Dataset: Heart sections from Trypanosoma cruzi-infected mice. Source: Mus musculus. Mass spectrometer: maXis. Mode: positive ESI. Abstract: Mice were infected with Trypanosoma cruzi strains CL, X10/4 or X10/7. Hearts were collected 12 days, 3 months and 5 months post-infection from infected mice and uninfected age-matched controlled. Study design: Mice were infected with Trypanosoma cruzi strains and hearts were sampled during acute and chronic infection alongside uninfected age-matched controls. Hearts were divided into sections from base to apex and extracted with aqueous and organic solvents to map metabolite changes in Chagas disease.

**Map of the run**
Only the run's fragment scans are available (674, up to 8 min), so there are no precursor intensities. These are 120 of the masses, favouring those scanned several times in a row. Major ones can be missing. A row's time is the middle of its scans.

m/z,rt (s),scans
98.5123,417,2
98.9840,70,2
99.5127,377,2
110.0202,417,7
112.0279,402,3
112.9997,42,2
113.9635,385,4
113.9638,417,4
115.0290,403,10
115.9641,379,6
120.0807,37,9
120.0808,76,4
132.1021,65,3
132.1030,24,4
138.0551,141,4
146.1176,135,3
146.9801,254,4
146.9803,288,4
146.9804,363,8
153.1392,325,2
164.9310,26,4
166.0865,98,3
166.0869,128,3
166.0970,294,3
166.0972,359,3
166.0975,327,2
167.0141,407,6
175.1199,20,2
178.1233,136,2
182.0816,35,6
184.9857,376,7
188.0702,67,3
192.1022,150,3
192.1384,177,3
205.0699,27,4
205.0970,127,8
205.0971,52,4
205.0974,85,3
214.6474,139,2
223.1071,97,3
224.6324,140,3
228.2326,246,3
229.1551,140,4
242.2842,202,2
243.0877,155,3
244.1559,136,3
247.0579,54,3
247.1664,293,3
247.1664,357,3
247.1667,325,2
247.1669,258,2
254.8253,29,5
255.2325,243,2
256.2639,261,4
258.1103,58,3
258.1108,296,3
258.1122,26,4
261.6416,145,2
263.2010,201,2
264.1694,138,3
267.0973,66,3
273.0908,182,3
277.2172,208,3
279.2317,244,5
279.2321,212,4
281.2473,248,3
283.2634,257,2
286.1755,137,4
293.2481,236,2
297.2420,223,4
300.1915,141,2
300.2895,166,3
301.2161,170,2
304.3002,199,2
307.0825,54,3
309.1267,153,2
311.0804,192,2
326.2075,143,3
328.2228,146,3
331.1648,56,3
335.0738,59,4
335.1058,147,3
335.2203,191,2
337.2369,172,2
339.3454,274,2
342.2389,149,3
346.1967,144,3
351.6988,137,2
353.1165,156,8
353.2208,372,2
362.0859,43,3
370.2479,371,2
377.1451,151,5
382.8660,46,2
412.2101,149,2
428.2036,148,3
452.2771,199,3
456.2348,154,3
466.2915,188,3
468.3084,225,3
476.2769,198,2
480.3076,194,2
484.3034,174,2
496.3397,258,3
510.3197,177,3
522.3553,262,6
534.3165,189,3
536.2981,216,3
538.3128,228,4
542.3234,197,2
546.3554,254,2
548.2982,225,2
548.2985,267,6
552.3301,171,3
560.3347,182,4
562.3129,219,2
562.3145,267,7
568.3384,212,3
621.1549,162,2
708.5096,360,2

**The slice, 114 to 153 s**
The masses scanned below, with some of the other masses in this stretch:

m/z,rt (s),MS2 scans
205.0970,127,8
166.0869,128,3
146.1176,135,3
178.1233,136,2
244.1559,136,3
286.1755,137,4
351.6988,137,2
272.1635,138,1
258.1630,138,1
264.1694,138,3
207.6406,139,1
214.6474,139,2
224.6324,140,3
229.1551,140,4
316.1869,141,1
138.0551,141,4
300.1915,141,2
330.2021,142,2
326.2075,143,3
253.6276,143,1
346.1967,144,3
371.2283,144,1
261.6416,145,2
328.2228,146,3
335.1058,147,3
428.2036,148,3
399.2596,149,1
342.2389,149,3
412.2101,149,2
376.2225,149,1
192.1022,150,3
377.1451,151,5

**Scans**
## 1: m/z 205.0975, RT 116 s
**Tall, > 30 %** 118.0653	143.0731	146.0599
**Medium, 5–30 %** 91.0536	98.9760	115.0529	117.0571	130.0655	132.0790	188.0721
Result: Tentatively Tryptophan, NC(Cc1c[nH]c2ccccc12)C(=O)O (C11H12N2O2, [M+H]+). Class: Indoles and derivatives.
Candidates for C11H12N2O2 [M+H]+, with the chance of each: Tryptophan, NC(Cc1c[nH]c2ccccc12)C(=O)O 68% | something else 32%

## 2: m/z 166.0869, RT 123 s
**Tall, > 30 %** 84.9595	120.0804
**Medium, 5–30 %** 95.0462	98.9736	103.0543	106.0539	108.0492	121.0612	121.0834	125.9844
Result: C9H12NO2+; most likely C9H11NO2 as [M+H]+. No structure assigned.
Candidates for C9H11NO2 [M+H]+, with the chance of each: Atrolactamide, CC(O)(C(N)=O)c1ccccc1 12% | Phenylalanine, NC(Cc1ccccc1)C(=O)O 3% | something else 85%

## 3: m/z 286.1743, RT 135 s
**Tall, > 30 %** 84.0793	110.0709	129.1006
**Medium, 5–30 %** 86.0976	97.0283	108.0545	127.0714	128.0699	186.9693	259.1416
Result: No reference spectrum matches. No confident formula. Small ions: 110.0709 C5H8N3+.

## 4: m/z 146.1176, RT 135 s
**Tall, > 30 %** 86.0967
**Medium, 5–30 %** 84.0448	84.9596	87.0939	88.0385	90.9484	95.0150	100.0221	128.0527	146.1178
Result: Composition C7H16NO2+; not identified further. Class: Carboxylic acids and derivatives.

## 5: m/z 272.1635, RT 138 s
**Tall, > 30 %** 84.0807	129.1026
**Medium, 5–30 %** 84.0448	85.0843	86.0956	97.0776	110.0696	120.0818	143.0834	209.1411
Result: C17H22NO2+; most likely C17H21NO2 as [M+H]+. No structure assigned. This scan alone may not settle the call.

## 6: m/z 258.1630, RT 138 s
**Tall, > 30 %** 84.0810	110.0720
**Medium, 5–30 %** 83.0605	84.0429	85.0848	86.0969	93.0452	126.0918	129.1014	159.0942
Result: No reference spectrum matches. Ranked ion formulas (unconfirmed): C12H24N3OS+, score 0.44. Small ions: 126.0918 C7H12NO+, 86.0969 C5H12N+, 84.0810 C5H10N+, 83.0605 C4H7N2+.

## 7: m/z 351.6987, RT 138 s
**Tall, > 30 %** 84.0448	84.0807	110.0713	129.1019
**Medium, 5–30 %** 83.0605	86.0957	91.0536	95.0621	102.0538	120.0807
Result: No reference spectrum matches. No confident formula. Small ions: 120.0807 C8H10N+, 86.0957 C5H12N+, 84.0807 C5H10N+, 84.0448 C4H6NO+, 83.0605 C4H7N2+.

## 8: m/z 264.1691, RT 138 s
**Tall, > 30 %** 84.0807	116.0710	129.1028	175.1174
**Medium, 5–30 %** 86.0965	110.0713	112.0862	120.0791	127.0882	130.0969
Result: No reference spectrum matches. No confident formula. Small ions: 130.0969 C5H12N3O+, 129.1028 C6H13N2O+, 116.0710 C5H10NO2+, 86.0965 C5H12N+, 84.0807 C5H10N+.

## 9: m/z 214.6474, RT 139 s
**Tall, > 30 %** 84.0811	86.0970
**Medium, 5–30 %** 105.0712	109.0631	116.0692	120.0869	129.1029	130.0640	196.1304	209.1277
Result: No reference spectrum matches. No confident formula.

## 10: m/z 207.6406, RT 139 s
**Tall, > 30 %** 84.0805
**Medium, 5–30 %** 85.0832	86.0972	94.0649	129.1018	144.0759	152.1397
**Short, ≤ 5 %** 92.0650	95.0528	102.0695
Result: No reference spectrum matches. No confident formula.

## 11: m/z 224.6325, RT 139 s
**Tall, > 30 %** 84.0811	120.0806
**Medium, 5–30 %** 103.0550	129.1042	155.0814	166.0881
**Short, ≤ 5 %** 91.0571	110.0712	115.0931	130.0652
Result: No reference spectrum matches. No confident formula.

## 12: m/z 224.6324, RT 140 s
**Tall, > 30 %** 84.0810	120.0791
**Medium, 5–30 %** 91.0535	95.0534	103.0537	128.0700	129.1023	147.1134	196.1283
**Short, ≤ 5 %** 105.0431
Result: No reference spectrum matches. No confident formula.

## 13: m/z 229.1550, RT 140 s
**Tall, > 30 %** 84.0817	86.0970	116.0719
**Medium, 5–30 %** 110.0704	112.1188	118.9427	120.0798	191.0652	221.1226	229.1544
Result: C11H21N2O3+; most likely C11H20N2O3 as [M+H]+. No structure assigned. Class: Carboxylic acids and derivatives.

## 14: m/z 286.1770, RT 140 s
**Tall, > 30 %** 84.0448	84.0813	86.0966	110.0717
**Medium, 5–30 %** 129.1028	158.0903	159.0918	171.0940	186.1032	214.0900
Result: Ion formula probably C13H24N3O4+. The call may need more than this one scan.

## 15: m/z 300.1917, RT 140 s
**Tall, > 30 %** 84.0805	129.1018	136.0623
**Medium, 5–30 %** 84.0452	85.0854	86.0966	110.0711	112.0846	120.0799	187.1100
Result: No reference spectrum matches. Ranked ion formulas (unconfirmed): C14H26N3O4+, score 0.30. Small ions: 120.0799 C8H10N+, 86.0966 C5H12N+, 84.0805 C5H10N+, 84.0452 C4H6NO+.

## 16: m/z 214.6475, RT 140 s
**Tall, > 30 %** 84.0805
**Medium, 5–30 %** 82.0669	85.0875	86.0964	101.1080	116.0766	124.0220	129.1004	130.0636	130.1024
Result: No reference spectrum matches. No confident formula.

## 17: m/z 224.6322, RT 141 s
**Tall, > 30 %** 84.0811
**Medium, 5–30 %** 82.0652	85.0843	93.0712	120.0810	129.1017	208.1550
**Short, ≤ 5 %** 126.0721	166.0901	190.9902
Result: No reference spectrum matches. No confident formula.

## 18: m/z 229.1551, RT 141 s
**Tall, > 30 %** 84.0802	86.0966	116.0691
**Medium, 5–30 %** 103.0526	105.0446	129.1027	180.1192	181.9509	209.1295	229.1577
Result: Fragment formulas: 129.1027 C6H13N2O+, 105.0446 C6H5N2+, 86.0966 C5H12N+, 84.0802 C5H10N+. Ion formula probably C11H21N2O3+. Class: Carboxylic acids and derivatives.

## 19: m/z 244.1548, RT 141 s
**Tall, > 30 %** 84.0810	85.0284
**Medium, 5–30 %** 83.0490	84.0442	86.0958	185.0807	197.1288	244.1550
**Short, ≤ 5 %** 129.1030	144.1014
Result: Assigned ions: 85.0284 C4H5O2+, 84.0810 C5H10N+. Level 3: CAR 5:1 | C12H21NO4 | [M+H]+.

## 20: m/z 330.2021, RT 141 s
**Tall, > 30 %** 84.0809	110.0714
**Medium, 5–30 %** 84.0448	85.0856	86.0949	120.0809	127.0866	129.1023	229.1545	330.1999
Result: Peaks explained: 129.1023 C6H13N2O+, 110.0714 C5H8N3+, 84.0809 C5H10N+. Ion formula probably C15H28N3O5+.

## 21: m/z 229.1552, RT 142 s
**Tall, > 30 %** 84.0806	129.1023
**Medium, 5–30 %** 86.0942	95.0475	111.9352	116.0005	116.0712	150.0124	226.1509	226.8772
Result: Assigned product ions: 129.1023 C6H13N2O+, 116.0712 C5H10NO2+, 84.0806 C5H10N+. Ion formula probably C11H21N2O3+. Class: Carboxylic acids and derivatives.

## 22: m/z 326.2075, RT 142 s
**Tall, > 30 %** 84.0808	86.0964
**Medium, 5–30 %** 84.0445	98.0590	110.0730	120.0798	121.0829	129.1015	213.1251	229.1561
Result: C16H28N3O4+; most likely C16H27N3O4 as [M+H]+. No structure assigned. This scan alone may not settle the call.
Candidates for C16H27N3O4 [M+H]+, with the chance of each: Ile-Pro-Pro, CCC(C)C(N)C(=O)N1CCCC1C(=O)N1CCCC1C(=O)O 28% | Leu-Pro-Pro, CC(C)CC(N)C(=O)N1CCCC1C(=O)N1CCCC1C(=O)O 17% | something else 55%

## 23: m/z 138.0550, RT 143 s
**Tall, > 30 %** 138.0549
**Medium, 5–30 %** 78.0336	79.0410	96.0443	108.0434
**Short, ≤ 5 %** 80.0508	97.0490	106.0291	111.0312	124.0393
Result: C7H7NO2, [M+H]+: Methyl nicotinate or an isomer (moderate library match). COC(=O)c1cccnc1. Class: Pyridines and derivatives.

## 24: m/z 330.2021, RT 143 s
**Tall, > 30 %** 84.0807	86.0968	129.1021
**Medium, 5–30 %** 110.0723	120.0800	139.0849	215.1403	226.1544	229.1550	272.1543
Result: Fragment formulas: 229.1550 C11H21N2O3+, 129.1021 C6H13N2O+, 86.0968 C5H12N+, 84.0807 C5H10N+. Ion formula probably C15H28N3O5+.

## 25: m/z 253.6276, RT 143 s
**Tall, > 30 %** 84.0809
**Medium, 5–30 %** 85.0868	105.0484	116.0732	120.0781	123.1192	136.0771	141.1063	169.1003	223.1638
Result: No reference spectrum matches. No confident formula.

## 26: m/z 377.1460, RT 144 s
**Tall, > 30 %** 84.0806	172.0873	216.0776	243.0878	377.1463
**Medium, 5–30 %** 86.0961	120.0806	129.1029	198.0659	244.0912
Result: Peaks explained: 243.0878 C12H11N4O2+, 172.0873 C10H10N3+. [M+H]+ of C17H20N4O6, probably Riboflavin, Cc1cc2nc3c(=O)[nH]c(=O)nc-3n(CC(O)C(O)C(O)CO)c2cc1C. Class: Pteridines and derivatives.
Candidates for C17H20N4O6 [M+H]+, with the chance of each: Riboflavin, Cc1cc2nc3c(=O)[nH]c(=O)nc-3n(CC(O)C(O)C(O)CO)c2cc1C 78% | Cc1cc2nc3[nH]c(=O)n(CC(O)C(O)C(O)CO)c(=O)c3nc2cc1C 7% | Cc1cc2nc(-c3nnco3)c(=O)n(CC(O)C(O)C(O)CO)c2cc1C 6% | Cc1cccc2c1nc1c(=O)n(C)c(=O)nc-1n2CC(O)C(O)C(O)CO 4% | something else 5%

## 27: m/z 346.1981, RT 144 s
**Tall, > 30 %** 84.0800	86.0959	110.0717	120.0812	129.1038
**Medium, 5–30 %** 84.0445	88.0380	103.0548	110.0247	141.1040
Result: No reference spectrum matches. No confident formula. Small ions: 120.0812 C8H10N+, 103.0548 C8H7+, 86.0959 C5H12N+, 84.0800 C5H10N+, 84.0445 C4H6NO+.

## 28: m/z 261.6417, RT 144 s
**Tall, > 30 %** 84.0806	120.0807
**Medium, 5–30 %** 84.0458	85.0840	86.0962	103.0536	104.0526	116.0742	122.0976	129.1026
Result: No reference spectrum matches. No confident formula.

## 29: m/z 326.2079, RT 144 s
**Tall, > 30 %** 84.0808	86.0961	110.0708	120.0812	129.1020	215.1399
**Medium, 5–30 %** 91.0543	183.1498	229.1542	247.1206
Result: C16H28N3O4+; most likely C16H27N3O4 as [M+H]+. No structure assigned. This scan alone may not settle the call.
Candidates for C16H27N3O4 [M+H]+, with the chance of each: Ile-Pro-Pro, CCC(C)C(N)C(=O)N1CCCC1C(=O)N1CCCC1C(=O)O 28% | Leu-Pro-Pro, CC(C)CC(N)C(=O)N1CCCC1C(=O)N1CCCC1C(=O)O 17% | something else 55%

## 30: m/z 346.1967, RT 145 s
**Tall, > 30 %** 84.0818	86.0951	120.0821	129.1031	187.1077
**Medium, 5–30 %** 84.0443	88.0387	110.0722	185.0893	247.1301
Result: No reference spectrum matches. No confident formula. Small ions: 129.1031 C6H13N2O+, 88.0387 C3H6NO2+, 84.0443 C4H6NO+.

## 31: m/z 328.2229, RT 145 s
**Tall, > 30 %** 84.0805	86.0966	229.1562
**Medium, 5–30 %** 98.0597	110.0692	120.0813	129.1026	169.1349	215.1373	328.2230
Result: Peaks explained: 86.0966 C5H12N+, 84.0805 C5H10N+. Ion formula probably C16H30N3O4+.

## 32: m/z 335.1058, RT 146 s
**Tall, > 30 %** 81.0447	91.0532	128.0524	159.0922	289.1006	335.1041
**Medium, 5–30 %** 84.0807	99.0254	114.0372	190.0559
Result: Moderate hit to Penicillin G, CC1(C)SC2C(NC(=O)Cc3ccccc3)C(=O)N2C1C(=O)O; C16H18N2O4S as [M+H]+. The formula is firmer than the structure.

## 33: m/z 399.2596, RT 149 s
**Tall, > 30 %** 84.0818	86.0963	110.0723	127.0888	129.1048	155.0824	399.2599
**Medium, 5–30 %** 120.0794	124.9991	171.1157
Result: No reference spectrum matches. No confident formula. Small ions: 86.0963 C5H12N+.

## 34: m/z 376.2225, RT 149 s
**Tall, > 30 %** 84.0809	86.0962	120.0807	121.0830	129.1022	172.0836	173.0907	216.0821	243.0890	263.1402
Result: Ion formula probably C20H30N3O4+.
Candidates for C20H29N3O4 [M+H]+, with the chance of each: CC(C)C(NC(=O)C1CCN(C(=O)C(N)Cc2ccccc2)CC1)C(=O)O 15% | Phe-Pro-Ile, CCC(C)C(NC(=O)C1CCCN1C(=O)C(N)Cc1ccccc1)C(=O)O 8% | Leu-Pro-Phe, CC(C)CC(N)C(=O)N1CCCC1C(=O)NC(Cc1ccccc1)C(=O)O 6% | Ile-Phe-Pro, CCC(C)C(N)C(=O)NC(Cc1ccccc1)C(=O)N1CCCC1C(=O)O 3% | something else 68%

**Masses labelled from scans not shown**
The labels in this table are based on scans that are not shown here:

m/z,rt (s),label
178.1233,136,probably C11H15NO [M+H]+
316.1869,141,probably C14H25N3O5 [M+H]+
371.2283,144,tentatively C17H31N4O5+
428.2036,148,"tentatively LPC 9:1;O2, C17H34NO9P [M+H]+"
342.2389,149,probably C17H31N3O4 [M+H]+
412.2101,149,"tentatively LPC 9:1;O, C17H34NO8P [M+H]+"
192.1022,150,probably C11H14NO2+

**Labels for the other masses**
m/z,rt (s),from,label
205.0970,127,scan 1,"tentatively Tryptophan, C11H12N2O2 [M+H]+"
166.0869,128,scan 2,probably C9H11NO2 [M+H]+
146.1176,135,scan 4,C7H16NO2+
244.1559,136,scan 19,"CAR 5:1, C12H21NO4 [M+H]+"
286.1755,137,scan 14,tentatively C13H24N3O4+
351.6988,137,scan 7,not assigned
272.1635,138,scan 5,probably C17H21NO2 [M+H]+
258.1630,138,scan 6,not assigned
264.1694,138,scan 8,not assigned
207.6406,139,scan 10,not assigned
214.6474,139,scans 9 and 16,not assigned
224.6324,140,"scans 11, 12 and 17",not assigned
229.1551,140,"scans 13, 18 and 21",probably C11H20N2O3 [M+H]+
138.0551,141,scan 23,"tentatively Methyl nicotinate or an isomer, C7H7NO2 [M+H]+"
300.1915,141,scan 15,not assigned
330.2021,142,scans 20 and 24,tentatively C15H28N3O5+
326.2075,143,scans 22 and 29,probably C16H27N3O4 [M+H]+
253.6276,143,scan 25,not assigned
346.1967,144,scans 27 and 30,not assigned
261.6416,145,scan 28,not assigned
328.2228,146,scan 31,tentatively C16H30N3O4+
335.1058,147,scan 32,"tentatively Penicillin G or an isomer, C16H18N2O4S [M+H]+"
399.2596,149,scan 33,not assigned
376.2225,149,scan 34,tentatively C20H30N3O4+
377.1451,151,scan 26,"likely Riboflavin, C17H20N4O6 [M+H]+"